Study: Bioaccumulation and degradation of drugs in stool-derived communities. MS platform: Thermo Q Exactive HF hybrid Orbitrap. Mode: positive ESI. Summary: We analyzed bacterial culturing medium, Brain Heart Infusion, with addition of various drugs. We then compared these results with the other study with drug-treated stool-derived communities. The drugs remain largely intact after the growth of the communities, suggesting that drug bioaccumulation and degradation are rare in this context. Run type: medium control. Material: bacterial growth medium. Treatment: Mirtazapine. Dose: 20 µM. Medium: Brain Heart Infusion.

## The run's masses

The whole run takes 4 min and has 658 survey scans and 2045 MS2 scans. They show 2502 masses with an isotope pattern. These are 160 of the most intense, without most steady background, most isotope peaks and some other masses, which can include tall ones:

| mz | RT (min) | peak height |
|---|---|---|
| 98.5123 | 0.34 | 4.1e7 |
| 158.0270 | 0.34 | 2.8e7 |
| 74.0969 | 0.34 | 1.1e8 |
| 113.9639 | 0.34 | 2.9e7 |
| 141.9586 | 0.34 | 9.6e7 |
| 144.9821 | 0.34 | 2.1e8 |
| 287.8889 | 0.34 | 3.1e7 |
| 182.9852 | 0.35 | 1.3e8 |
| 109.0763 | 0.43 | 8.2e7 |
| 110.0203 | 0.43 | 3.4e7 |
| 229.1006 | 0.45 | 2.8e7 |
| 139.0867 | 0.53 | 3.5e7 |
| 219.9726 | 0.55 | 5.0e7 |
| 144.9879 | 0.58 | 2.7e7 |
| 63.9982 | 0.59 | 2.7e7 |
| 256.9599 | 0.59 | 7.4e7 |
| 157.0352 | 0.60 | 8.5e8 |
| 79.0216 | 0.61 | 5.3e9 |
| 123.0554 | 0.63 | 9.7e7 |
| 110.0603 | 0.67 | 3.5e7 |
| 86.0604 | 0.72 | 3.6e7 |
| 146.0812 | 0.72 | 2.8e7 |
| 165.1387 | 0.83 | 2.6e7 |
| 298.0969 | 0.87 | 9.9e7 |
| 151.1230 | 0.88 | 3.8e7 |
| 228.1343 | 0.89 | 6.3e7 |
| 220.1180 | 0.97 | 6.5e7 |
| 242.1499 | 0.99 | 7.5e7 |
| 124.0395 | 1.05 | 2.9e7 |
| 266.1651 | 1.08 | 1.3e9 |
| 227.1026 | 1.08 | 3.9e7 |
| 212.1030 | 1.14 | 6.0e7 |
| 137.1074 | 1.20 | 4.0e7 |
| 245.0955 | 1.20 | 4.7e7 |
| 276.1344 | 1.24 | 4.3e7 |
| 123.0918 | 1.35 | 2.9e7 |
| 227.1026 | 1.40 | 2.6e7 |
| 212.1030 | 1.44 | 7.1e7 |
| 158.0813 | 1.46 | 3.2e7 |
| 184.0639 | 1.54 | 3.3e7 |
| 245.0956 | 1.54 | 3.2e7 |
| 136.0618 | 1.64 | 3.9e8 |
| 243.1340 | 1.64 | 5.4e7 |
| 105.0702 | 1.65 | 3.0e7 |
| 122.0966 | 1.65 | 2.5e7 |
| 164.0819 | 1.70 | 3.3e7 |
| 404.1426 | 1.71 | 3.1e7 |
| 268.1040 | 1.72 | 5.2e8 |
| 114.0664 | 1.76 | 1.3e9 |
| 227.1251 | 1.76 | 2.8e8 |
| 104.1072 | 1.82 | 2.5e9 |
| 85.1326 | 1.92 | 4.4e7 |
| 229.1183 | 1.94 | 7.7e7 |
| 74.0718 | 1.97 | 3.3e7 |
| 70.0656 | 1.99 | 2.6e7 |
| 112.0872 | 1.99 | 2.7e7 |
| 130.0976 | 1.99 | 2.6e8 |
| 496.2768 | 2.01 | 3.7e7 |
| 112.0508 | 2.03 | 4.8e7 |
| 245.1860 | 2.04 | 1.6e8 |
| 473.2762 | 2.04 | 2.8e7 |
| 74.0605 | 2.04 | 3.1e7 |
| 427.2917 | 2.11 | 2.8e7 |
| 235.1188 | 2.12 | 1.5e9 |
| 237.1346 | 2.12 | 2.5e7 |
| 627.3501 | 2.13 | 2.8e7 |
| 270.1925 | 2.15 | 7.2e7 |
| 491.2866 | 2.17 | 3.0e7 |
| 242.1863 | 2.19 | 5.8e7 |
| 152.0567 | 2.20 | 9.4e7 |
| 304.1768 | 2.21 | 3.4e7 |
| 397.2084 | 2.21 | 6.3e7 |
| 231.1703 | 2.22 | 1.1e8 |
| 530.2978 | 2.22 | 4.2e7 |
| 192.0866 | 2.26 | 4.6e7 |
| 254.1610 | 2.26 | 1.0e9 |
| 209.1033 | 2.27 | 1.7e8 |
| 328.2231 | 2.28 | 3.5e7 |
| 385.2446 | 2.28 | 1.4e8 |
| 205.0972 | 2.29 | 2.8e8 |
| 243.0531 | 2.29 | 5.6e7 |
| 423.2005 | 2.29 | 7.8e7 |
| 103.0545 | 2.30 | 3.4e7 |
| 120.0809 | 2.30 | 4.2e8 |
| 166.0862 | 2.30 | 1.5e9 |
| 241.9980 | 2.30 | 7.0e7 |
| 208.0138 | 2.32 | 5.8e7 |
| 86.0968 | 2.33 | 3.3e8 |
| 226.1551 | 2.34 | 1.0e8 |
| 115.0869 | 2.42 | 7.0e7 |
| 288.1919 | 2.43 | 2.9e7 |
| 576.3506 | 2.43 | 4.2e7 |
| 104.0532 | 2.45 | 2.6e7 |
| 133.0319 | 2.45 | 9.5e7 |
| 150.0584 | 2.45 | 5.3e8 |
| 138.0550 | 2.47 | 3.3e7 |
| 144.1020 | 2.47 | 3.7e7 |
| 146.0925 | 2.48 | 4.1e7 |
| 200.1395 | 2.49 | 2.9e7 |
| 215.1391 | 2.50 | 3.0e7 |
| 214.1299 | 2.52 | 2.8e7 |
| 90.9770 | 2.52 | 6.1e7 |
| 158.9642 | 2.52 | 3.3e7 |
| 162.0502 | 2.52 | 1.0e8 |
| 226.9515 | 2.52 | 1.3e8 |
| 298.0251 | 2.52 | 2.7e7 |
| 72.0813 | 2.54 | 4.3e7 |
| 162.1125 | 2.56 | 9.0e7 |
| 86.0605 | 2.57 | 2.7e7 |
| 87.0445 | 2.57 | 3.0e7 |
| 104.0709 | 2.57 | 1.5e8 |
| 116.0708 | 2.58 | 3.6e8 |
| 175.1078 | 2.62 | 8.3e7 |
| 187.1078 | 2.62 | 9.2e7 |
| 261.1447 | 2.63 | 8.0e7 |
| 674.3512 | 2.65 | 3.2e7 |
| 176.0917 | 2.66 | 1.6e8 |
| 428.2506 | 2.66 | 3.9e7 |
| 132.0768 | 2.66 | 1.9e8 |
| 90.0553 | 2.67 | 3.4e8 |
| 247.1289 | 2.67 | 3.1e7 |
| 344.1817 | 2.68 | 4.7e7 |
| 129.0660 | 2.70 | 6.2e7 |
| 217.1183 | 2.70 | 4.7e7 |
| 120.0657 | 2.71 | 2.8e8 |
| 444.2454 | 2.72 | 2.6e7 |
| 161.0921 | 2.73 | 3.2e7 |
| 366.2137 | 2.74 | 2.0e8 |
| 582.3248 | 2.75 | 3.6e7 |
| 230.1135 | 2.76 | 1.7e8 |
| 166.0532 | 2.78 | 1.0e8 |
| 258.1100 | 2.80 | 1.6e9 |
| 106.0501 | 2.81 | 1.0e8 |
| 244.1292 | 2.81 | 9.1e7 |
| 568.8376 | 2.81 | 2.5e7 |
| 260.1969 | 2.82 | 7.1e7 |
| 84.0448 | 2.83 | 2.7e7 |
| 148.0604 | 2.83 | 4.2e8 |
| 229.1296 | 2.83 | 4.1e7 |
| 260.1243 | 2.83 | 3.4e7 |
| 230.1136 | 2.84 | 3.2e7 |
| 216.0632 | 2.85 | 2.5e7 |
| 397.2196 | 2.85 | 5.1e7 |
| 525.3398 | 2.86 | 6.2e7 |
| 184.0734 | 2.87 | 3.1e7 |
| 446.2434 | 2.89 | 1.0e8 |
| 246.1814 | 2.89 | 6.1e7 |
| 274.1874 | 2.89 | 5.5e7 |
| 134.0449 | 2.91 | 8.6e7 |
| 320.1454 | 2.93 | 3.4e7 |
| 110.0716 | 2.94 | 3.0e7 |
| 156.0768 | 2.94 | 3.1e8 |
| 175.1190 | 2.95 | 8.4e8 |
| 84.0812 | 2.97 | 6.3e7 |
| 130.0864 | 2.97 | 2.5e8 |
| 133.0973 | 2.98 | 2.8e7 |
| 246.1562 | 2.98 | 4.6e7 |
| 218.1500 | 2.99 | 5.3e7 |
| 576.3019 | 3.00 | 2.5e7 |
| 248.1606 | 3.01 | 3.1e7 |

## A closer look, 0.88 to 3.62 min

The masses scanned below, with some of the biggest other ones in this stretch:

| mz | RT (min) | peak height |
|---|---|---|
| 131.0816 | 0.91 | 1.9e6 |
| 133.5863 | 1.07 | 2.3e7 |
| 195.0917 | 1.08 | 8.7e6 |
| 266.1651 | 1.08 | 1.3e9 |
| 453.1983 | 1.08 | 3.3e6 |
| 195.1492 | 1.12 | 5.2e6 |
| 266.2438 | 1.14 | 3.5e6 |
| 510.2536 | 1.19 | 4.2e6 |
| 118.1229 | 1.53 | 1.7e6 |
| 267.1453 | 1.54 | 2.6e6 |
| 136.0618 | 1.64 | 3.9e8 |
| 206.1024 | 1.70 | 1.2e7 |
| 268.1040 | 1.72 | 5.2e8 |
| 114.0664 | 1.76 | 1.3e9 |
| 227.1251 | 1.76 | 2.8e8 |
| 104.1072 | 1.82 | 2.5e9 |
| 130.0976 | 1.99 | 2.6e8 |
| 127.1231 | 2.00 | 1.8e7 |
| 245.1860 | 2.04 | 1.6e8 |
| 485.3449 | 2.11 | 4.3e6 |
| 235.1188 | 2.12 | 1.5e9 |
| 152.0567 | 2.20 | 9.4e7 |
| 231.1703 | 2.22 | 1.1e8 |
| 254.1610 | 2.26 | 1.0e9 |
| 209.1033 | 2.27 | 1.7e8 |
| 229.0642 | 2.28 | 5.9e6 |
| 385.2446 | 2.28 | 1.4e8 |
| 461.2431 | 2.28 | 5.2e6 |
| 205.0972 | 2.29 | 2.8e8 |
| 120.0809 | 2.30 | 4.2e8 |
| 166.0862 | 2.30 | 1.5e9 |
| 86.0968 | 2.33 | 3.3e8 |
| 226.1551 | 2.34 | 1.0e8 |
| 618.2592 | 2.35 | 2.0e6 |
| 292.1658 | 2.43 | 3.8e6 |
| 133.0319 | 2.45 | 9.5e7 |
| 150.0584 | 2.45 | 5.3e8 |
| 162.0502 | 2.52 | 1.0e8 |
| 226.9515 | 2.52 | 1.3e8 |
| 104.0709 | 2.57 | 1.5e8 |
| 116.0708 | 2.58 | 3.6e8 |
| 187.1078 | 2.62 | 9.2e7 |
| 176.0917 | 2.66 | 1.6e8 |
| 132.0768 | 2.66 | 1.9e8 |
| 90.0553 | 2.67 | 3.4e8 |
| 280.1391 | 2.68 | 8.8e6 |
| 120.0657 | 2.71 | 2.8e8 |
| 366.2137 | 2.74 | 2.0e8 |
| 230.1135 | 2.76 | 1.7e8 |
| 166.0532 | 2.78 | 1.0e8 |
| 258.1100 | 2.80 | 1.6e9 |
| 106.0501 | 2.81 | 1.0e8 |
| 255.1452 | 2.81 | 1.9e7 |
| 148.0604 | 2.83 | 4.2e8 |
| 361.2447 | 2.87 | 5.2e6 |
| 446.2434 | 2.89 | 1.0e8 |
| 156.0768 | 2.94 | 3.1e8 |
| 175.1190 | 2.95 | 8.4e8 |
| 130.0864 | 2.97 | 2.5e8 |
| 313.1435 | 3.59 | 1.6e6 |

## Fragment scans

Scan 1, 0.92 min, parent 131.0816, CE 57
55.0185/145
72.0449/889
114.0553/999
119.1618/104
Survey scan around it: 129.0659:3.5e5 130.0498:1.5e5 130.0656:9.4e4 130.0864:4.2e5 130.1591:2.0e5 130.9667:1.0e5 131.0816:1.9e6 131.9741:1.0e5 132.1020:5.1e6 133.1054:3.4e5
Likely formula C5H10N2O2 ([M+H]+, ion C5H11N2O2+).
Peaks: 55.0185 = C3H3O+ (C2H8N2O lost); 72.0449 = C3H6NO+ (C2H5NO lost); 114.0553 = C5H8NO2+ (NH3 lost)
Ranked candidates for C5H10N2O2 [M+H]+: 3-acetamidopropanamide, CC(=O)NCCC(N)=O: 0.11; other: 0.89

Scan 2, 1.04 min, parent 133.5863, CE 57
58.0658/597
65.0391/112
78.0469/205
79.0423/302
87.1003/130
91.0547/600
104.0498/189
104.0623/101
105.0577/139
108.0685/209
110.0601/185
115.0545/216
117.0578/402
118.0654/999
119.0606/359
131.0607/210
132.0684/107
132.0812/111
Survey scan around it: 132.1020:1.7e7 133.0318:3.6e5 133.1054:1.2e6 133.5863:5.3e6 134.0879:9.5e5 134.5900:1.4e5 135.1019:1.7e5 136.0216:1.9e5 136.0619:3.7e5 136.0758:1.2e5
Not annotated.

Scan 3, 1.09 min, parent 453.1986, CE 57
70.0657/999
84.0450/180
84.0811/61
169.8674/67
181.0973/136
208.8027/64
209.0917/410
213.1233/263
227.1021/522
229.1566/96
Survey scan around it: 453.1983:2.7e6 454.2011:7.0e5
Composition C20H29N4O8+; not identified further.
Peaks: 70.0657 = C4H8N+; 84.0450 = C4H6NO+; 84.0811 = C5H10N+; 181.0973 = C9H13N2O2+; 209.0917 = C10H13N2O3+; 213.1233 = C10H17N2O3+

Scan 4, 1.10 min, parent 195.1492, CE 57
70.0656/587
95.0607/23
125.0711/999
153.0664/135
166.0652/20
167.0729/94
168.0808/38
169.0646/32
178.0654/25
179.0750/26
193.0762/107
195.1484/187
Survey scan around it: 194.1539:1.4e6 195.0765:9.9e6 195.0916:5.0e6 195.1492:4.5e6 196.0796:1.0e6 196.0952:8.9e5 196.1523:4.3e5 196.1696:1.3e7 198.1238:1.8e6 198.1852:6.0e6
Composition C11H19N2O+; not identified further. This scan alone may not settle the call. The spectrum may be mixed.
Peaks: 70.0656 = C4H8N+; 125.0711 = C6H9N2O+ (C5H10 lost); 195.1484 = C11H19N2O+ (precursor)

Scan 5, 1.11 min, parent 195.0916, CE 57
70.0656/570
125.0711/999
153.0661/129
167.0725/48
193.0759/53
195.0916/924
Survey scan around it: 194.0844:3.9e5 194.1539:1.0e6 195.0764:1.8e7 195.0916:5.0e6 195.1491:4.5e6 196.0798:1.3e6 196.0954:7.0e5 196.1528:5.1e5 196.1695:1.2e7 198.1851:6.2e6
Best ion formula, uncertain: C13H11N2+. The spectrum may be mixed.

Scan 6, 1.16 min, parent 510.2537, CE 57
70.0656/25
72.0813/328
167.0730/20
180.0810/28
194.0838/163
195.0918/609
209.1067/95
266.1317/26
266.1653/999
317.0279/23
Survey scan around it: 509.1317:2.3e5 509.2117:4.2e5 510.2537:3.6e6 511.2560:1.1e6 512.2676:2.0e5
Fragments with one fitting formula: 72.0813 C4H10N+.

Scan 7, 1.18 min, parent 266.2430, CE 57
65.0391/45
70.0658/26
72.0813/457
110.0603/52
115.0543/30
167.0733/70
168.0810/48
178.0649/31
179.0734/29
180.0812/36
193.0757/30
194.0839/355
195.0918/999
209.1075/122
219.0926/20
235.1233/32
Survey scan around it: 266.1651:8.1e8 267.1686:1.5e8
Unknown. The spectrum may be mixed.

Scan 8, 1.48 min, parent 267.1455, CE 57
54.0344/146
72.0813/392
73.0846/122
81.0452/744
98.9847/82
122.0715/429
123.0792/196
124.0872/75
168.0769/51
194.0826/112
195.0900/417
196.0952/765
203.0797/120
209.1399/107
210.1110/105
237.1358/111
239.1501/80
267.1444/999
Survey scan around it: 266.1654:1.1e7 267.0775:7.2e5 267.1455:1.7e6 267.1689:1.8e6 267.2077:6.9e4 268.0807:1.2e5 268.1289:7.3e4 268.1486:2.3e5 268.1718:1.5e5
Composition C12H19N4O3+; not identified further. Another ion of the same compound would help confirm this.
Peaks: 54.0344 = C3H4N+; 72.0813 = C4H10N+; 81.0452 = C4H5N2+; 122.0715 = C6H8N3+; 123.0792 = C6H9N3+•; 124.0872 = C6H10N3+; 168.0769 = C7H10N3O2+ (C5H9NO lost); 194.0826 = C10H12NO3+ (C2H7N3 lost); 195.0900 = C10H13NO3+•; 196.0952 = C8H12N4O2+•; 209.1399 = C10H17N4O+ (C2H2O2 lost); 210.1110 = C9H14N4O2+•; 237.1358 = C11H17N4O2+ (CH2O lost); 239.1501 = C11H19N4O2+ (CO lost); 267.1444 = C12H19N4O3+ (precursor)

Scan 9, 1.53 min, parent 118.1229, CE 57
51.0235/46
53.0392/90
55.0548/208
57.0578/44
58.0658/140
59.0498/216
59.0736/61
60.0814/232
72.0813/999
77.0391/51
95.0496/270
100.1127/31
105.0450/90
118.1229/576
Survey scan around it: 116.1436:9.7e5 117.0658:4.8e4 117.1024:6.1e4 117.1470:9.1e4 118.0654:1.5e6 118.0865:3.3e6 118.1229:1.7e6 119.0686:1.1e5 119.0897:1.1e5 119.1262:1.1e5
Composition C6H16NO+; not identified further. Likely class: Organonitrogen compounds.
Peaks: 53.0392 = C4H5+; 55.0548 = C4H7+; 58.0658 = C3H8N+ (C3H8O lost); 59.0498 = C3H7O+ (C3H9N lost); 60.0814 = C3H10N+ (C3H6O lost); 72.0813 = C4H10N+ (C2H6O lost); 118.1229 = C6H16NO+ (precursor)

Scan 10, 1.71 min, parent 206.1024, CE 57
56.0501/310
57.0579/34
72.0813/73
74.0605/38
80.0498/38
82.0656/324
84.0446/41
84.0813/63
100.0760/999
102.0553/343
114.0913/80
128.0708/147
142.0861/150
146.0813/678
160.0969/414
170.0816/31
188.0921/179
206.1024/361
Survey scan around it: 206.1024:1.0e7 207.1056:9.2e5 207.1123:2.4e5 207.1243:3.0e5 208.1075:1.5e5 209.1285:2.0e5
Likely formula C8H15NO5 ([M+H]+, ion C8H16NO5+). Likely class: Carboxylic acids and derivatives.
Peaks: 56.0501 = C3H6N+; 72.0813 = C4H10N+; 82.0656 = C5H8N+; 84.0446 = C4H6NO+; 84.0813 = C5H10N+; 100.0760 = C5H10NO+; 102.0553 = C4H8NO2+; 114.0913 = C6H12NO+ (C2H4O4 lost); 128.0708 = C6H10NO2+ (C2H6O3 lost); 142.0861 = C7H12NO2+ (CH2O2 + H2O lost); 146.0813 = C6H12NO3+ (C2H4O2 lost); 160.0969 = C7H14NO3+ (CH2O2 lost); 188.0921 = C8H14NO4+ (H2O lost); 206.1024 = C8H16NO5+ (precursor)
Ranked candidates for C8H15NO5 [M+H]+: COC(=O)C(C)NC(C(=O)O)C(C)O (in silico): 0.07; CC(CC(=O)O)NC(C(=O)O)C(C)O (in silico): 0.03; other: 0.90

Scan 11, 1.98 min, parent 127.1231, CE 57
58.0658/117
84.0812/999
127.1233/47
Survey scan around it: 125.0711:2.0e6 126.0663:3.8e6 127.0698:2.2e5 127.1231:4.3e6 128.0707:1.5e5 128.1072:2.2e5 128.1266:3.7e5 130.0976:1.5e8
Composition C7H15N2+; not identified further.
Peaks: 58.0658 = C3H8N+ (C4H7N lost); 84.0812 = C5H10N+ (C2H5N lost); 127.1233 = C7H15N2+ (precursor)

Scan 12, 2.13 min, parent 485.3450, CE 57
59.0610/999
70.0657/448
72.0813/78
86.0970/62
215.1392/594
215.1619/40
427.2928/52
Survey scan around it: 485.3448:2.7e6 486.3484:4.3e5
Fragments with one fitting formula: 86.0970 C5H12N+, 72.0813 C4H10N+, 70.0657 C4H8N+, 59.0610 C2H7N2+. Commonly read as 70.0657 (proline immonium), though other structures fit. Candidate ion formulas, none certain: C23H45N6O5+, score 0.21.

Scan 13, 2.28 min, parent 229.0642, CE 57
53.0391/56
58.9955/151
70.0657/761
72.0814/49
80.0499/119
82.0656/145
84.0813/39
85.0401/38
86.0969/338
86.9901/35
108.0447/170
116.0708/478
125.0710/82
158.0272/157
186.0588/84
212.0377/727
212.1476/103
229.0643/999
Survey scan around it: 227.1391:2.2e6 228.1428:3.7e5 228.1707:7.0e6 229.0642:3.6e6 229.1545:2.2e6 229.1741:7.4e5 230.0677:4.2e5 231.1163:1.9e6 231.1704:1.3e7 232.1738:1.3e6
Best ion formula, uncertain: C9H13N2O3S+.
Peaks: 53.0391 = C4H5+; 58.9955 = C2H3S+; 70.0657 = C4H8N+; 72.0814 = C4H10N+; 80.0499 = C5H6N+; 82.0656 = C5H8N+; 84.0813 = C5H10N+; 85.0401 = C3H5N2O+; 86.9901 = C3H3OS+; 108.0447 = C6H6NO+; 116.0708 = C5H10NO2+; 125.0710 = C6H9N2O+; 158.0272 = C6H8NO2S+ (C3H5NO lost); 186.0588 = C8H12NO2S+ (HNCO lost); 212.0377 = C9H10NO3S+ (NH3 lost); 229.0643 = C9H13N2O3S+ (precursor)

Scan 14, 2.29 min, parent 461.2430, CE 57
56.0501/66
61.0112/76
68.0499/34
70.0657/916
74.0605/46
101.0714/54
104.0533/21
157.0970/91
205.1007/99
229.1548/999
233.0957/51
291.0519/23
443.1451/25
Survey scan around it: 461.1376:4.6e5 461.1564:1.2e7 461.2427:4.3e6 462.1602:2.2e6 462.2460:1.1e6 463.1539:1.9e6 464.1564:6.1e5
Composition C20H37N4O6S+; not identified further. Likely class: Carboxylic acids and derivatives.
Peaks: 56.0501 = C3H6N+; 61.0112 = C2H5S+; 70.0657 = C4H8N+; 74.0605 = C3H8NO+; 101.0714 = C4H9N2O+; 157.0970 = C7H13N2O2+; 205.1007 = C8H17N2O2S+; 229.1548 = C11H21N2O3+

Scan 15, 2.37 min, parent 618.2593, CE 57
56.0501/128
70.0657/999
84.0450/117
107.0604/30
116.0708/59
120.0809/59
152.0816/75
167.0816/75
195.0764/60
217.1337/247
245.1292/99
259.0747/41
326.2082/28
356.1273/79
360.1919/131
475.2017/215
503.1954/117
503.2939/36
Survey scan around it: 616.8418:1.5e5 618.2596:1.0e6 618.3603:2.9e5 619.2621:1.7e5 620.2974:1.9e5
Likely formula C29H39N5O8S ([M+H]+, ion C29H40N5O8S+).
Peaks: 56.0501 = C3H6N+; 70.0657 = C4H8N+; 84.0450 = C4H6NO+; 116.0708 = C5H10NO2+; 120.0809 = C8H10N+; 152.0816 = C7H10N3O+; 167.0816 = C8H11N2O2+; 195.0764 = C9H11N2O3+; 217.1337 = C13H17N2O+; 245.1292 = C14H17N2O2+; 475.2017 = C23H31N4O5S+

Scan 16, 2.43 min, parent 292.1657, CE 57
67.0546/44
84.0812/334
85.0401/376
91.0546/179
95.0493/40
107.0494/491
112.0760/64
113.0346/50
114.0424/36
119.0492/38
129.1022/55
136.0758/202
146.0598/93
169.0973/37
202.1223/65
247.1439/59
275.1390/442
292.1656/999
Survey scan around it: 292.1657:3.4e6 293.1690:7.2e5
Composition C15H22N3O3+; not identified further. Likely class: Carboxylic acids and derivatives.
Peaks: 67.0546 = C5H7+; 84.0812 = C5H10N+; 85.0401 = C3H5N2O+; 91.0546 = C7H7+; 95.0493 = C6H7O+; 107.0494 = C7H7O+; 112.0760 = C6H10NO+; 113.0346 = C4H5N2O2+; 119.0492 = C8H7O+; 129.1022 = C6H13N2O+; 136.0758 = C8H10NO+; 146.0598 = C9H8NO+; 169.0973 = C8H13N2O2+; 202.1223 = C13H16NO+ (C2H6N2O2 lost); 247.1439 = C14H19N2O2+ (CH3NO lost); 275.1390 = C15H19N2O3+ (NH3 lost); 292.1656 = C15H22N3O3+ (precursor)

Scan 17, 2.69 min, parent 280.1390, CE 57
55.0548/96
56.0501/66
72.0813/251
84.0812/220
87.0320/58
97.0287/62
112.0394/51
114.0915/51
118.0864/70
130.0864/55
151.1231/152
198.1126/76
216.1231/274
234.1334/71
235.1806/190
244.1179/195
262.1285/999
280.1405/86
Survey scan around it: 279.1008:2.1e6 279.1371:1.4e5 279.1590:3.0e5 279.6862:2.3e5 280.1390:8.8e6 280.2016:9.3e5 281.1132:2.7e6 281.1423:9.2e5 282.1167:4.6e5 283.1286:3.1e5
Likely formula C11H21NO7 ([M+H]+, ion C11H22NO7+).
Peaks: 55.0548 = C4H7+; 56.0501 = C3H6N+; 72.0813 = C4H10N+; 84.0812 = C5H10N+; 97.0287 = C5H5O2+; 112.0394 = C5H6NO2+; 114.0915 = C6H12NO+; 118.0864 = C5H12NO2+; 130.0864 = C6H12NO2+; 198.1126 = C10H16NO3+; 216.1231 = C10H18NO4+ (CH2O2 + H2O lost); 234.1334 = C10H20NO5+ (CH2O2 lost); 244.1179 = C11H18NO5+ (2 H2O lost); 262.1285 = C11H20NO6+ (H2O lost); 280.1405 = C11H22NO7+ (precursor)
Ranked candidates for C11H21NO7 [M+H]+: CC(C)C(NC(C=O)C(O)C(O)C(O)CO)C(=O)O: 0.14; N-(1-deoxy-fructopyranos-1-yl)-valine betaine, CC(C)C(NCC1(O)OCC(O)C(O)C1O)C(=O)O: 0.10; CC(C)C(NCC(=O)C(O)C(O)C(O)CO)C(=O)O: 0.07; N-(1-Deoxy-1-fructosyl)valine, CC(C)C(NCC1(O)OC(CO)C(O)C1O)C(=O)O: 0.05; CC(C)C(NC1OC(CO)C(O)C(O)C1O)C(=O)O: 0.04; other: 0.60

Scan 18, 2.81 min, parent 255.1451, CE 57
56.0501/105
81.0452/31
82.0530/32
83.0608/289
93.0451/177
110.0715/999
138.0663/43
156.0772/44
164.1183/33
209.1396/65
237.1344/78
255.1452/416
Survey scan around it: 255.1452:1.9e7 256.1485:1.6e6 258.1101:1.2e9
Tentatively valylhistidine, CC(C)C(N)C(=O)NC(Cc1cnc[nH]1)C(=O)O or a related isomer (C11H18N4O3, [M+H]+). Likely class: Carboxylic acids and derivatives.
Peaks: 56.0501 = C3H6N+; 83.0608 = C4H7N2+; 93.0451 = C5H5N2+; 110.0715 = C5H8N3+; 138.0663 = C6H8N3O+; 156.0772 = C6H10N3O2+ (C5H9NO lost); 209.1396 = C10H17N4O+ (CH2O2 lost); 237.1344 = C11H17N4O2+ (H2O lost); 255.1452 = C11H19N4O3+ (precursor)

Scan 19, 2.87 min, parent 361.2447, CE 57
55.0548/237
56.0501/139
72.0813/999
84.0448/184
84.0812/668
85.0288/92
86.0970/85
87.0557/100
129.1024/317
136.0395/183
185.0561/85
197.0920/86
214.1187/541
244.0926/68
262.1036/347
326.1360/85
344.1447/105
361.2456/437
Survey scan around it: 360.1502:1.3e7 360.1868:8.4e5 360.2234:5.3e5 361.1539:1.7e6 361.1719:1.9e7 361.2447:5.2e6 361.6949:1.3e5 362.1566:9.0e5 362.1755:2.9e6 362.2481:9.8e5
Likely formula C16H32N4O5 ([M+H]+, ion C16H33N4O5+).
Peaks: 55.0548 = C4H7+; 56.0501 = C3H6N+; 72.0813 = C4H10N+; 84.0448 = C4H6NO+; 84.0812 = C5H10N+; 85.0288 = C4H5O2+; 86.0970 = C5H12N+; 87.0557 = C3H7N2O+; 129.1024 = C6H13N2O+; 136.0395 = C7H6NO2+; 185.0561 = C7H9N2O4+; 197.0920 = C9H13N2O3+; 214.1187 = C9H16N3O3+; 361.2456 = C16H33N4O5+ (precursor)

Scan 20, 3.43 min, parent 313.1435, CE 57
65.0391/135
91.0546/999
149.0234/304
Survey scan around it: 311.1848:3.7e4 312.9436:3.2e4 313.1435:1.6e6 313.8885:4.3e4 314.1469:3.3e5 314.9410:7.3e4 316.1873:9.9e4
Composition C19H21O4+; not identified further. Likely class: Benzene and substituted derivatives.
Peaks: 65.0391 = C5H5+; 91.0546 = C7H7+; 149.0234 = C8H5O3+

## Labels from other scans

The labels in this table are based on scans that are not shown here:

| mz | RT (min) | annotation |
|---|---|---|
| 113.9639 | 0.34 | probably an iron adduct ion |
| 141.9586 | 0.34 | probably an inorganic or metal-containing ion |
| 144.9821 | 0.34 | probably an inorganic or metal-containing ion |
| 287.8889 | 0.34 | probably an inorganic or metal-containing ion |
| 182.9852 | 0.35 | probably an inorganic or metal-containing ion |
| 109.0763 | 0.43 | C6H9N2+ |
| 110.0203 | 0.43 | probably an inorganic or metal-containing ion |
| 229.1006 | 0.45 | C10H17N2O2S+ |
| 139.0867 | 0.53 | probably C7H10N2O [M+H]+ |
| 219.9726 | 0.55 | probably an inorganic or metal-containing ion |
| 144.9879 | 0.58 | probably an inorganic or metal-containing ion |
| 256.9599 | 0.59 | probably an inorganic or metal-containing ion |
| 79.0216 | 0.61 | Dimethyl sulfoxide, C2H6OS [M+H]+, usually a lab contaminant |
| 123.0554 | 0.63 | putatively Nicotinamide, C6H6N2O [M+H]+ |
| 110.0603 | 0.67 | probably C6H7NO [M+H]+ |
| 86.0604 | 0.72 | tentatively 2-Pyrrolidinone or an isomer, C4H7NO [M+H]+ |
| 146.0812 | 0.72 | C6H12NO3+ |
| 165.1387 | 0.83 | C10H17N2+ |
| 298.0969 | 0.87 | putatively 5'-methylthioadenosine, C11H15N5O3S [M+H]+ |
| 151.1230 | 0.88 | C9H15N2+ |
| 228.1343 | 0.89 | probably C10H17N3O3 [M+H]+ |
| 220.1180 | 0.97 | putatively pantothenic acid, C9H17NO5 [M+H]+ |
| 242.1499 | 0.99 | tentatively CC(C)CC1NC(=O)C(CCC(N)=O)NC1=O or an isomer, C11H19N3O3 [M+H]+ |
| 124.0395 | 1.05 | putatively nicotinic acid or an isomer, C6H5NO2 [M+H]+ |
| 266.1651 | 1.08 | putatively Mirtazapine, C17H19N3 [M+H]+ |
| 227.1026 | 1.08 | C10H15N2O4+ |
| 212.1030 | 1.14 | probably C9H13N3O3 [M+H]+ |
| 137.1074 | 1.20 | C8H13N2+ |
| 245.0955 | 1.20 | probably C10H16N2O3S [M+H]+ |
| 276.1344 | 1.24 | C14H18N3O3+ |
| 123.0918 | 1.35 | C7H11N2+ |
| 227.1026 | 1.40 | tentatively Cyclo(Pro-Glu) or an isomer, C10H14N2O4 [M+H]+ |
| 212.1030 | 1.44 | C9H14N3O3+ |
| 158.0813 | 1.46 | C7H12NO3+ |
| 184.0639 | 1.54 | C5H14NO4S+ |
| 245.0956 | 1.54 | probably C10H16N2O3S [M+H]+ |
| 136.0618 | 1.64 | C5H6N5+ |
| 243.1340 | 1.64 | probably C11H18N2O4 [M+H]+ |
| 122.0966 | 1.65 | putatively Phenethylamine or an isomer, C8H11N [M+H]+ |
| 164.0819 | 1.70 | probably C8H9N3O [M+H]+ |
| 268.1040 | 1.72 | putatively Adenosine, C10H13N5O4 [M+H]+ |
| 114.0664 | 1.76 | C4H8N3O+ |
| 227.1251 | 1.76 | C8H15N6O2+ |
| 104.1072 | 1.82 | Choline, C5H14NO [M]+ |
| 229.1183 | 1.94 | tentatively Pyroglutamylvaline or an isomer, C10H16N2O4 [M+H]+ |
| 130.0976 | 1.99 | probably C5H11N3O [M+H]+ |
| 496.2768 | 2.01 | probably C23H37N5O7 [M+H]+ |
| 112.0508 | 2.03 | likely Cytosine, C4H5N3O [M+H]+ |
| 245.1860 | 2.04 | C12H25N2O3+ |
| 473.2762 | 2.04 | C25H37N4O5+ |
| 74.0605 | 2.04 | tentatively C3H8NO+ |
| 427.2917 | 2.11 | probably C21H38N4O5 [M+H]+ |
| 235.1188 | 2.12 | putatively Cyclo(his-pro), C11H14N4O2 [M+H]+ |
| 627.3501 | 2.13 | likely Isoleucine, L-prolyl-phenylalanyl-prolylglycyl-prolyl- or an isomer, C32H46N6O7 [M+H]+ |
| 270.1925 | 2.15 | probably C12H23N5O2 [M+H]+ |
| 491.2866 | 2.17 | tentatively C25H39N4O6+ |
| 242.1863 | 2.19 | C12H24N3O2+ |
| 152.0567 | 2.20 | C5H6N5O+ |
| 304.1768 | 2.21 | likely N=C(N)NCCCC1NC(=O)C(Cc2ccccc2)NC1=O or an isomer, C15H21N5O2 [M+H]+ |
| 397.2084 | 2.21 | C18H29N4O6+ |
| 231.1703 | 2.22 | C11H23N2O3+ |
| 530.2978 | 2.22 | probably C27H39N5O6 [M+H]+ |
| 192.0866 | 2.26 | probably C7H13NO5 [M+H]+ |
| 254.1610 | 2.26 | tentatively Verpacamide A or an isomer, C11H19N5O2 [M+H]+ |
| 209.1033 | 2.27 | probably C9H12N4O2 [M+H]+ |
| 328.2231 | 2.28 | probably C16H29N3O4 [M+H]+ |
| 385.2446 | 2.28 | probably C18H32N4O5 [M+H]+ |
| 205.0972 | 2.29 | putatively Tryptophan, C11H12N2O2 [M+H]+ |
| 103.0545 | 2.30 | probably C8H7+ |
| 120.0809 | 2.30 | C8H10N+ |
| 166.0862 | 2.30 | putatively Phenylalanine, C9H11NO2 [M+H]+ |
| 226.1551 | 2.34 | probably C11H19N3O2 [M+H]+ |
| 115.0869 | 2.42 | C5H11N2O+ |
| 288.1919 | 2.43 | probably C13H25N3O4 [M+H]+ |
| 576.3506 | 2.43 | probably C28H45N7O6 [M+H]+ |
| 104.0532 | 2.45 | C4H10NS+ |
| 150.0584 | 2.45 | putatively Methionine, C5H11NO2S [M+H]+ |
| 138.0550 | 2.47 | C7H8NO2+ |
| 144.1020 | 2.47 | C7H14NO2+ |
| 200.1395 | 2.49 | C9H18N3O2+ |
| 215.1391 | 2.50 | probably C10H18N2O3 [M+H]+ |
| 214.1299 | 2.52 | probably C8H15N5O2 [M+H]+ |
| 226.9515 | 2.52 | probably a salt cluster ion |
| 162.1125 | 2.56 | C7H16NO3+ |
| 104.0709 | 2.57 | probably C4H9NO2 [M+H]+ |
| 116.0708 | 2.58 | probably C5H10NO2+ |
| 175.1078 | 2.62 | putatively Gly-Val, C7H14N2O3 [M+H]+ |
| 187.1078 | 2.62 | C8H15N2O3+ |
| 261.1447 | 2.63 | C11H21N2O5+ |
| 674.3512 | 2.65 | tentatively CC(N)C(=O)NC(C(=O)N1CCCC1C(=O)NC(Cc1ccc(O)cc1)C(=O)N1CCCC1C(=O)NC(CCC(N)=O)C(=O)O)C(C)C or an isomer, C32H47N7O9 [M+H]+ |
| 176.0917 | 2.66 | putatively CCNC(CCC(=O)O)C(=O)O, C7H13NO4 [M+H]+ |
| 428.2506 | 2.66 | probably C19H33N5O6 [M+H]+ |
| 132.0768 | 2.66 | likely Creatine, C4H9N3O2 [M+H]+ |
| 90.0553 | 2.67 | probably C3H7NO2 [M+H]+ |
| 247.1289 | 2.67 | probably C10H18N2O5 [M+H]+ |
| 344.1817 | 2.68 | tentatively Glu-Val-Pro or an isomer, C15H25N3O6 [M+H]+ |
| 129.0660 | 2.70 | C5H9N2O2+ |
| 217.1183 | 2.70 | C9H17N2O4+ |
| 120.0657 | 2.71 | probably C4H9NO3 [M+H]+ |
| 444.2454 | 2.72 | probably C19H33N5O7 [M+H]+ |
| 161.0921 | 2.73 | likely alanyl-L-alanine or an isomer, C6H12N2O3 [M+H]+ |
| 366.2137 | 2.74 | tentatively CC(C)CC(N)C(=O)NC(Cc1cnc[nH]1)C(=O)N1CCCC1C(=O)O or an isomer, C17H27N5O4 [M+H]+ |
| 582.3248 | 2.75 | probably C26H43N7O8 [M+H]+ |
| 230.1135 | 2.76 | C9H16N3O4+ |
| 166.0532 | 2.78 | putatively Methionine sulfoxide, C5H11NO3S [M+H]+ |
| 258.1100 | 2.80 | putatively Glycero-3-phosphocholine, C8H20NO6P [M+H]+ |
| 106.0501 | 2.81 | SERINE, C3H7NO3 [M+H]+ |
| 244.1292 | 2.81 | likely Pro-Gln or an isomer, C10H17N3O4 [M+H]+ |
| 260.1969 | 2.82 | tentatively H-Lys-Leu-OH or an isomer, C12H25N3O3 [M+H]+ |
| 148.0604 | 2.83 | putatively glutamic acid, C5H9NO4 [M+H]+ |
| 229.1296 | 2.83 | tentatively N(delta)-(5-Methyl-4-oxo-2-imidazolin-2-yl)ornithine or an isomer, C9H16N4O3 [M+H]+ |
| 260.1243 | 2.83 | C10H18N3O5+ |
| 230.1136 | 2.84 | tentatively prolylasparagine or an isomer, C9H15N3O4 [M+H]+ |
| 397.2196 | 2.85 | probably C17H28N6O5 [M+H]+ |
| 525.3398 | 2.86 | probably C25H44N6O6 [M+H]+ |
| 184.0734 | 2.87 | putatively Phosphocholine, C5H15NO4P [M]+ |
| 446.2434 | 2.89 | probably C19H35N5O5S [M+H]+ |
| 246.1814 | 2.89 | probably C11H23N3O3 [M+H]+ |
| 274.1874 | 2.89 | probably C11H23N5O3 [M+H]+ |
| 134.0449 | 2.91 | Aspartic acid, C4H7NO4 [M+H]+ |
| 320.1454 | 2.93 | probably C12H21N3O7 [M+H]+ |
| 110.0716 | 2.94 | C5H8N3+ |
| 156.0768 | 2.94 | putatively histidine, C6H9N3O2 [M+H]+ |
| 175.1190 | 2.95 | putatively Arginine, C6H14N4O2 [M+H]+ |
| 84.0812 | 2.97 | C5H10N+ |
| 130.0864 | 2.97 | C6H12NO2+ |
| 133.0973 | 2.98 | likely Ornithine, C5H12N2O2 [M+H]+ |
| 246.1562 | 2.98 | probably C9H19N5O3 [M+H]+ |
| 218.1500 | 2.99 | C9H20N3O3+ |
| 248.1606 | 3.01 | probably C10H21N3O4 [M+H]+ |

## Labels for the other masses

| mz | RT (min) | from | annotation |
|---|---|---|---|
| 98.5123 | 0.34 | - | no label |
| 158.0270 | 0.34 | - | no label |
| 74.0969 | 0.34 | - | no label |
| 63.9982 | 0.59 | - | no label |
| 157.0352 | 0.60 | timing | probably [2M+H]+ of the molecule that gives 79.0216 (Dimethyl sulfoxide), usually a lab contaminant |
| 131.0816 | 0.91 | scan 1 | probably C5H10N2O2 [M+H]+ |
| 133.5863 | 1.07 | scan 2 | no label |
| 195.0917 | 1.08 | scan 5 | tentatively C13H11N2+ (the spectrum may be mixed) |
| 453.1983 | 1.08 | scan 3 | C20H29N4O8+ |
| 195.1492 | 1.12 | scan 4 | probably C11H19N2O+ (the spectrum may be mixed) |
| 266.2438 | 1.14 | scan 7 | no label |
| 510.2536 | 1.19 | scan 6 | no label |
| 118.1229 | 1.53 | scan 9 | C6H16NO+ |
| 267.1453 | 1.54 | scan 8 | probably C12H19N4O3+ |
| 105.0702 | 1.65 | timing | probably [M+H-NH3]+ of the molecule that gives 122.0966 (putatively Phenethylamine or an isomer) |
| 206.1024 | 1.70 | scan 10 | probably C8H15NO5 [M+H]+ |
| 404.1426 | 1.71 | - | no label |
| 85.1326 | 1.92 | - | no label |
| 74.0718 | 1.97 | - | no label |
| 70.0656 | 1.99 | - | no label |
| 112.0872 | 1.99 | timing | probably [M+H-H2O]+ of the molecule that gives 130.0976 (C5H11N3O) |
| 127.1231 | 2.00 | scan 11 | C7H15N2+ |
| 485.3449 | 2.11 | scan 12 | no label |
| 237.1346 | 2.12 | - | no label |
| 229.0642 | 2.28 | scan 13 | tentatively C9H13N2O3S+ |
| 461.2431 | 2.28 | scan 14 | C20H37N4O6S+ |
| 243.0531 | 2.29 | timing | probably [M+K]+ of the molecule that gives 205.0972 (putatively Tryptophan) |
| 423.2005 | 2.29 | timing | probably [M+K]+ of the molecule that gives 385.2446 (C18H32N4O5) |
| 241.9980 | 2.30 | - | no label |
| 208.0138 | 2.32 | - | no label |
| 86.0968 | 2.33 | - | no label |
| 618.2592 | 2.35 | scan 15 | probably C29H39N5O8S [M+H]+ |
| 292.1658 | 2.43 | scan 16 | C15H22N3O3+ |
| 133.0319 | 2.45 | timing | probably [M+H-NH3]+ of the molecule that gives 150.0584 (putatively Methionine) |
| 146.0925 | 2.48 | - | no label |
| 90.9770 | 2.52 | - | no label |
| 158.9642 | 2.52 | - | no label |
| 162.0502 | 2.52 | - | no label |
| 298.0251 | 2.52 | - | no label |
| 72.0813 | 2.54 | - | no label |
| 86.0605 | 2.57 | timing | probably [M+H-H2O]+ of the molecule that gives 104.0709 (C4H9NO2) |
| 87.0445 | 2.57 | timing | probably [M+H-NH3]+ of the molecule that gives 104.0709 (C4H9NO2) |
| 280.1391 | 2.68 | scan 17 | probably C11H21NO7 [M+H]+ |
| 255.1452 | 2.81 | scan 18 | tentatively valylhistidine or an isomer, C11H18N4O3 [M+H]+ |
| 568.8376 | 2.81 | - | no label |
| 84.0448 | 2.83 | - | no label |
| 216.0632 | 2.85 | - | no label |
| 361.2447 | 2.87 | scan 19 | probably C16H32N4O5 [M+H]+ |
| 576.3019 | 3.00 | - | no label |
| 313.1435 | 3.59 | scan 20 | C19H21O4+ |

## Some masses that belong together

- At 0.61 min, 2 masses probably come from one molecule, Dimethyl sulfoxide (C2H6OS), usually a lab contaminant: 79.0216 [M+H]+ and 157.0352 [2M+H]+.
- At 1.65 min, 2 masses probably come from one molecule, putatively Phenethylamine or an isomer (C8H11N): 122.0966 [M+H]+ and 105.0702 [M+H-NH3]+.
- At 1.99 min, 2 masses probably come from one molecule, C5H11N3O: 130.0976 [M+H]+ and 112.0872 [M+H-H2O]+.
- At 2.28 min, 2 masses probably come from one molecule, C18H32N4O5: 385.2446 [M+H]+ and 423.2005 [M+K]+.
- At 2.29 min, 2 masses probably come from one molecule, putatively Tryptophan (C11H12N2O2): 205.0972 [M+H]+ and 243.0531 [M+K]+.
- At 2.45 min, 2 masses probably come from one molecule, putatively Methionine (C5H11NO2S): 150.0584 [M+H]+ and 133.0319 [M+H-NH3]+.
- At 2.57 min, 3 masses probably come from one molecule, C4H9NO2: 104.0709 [M+H]+, 86.0605 [M+H-H2O]+ and 87.0445 [M+H-NH3]+.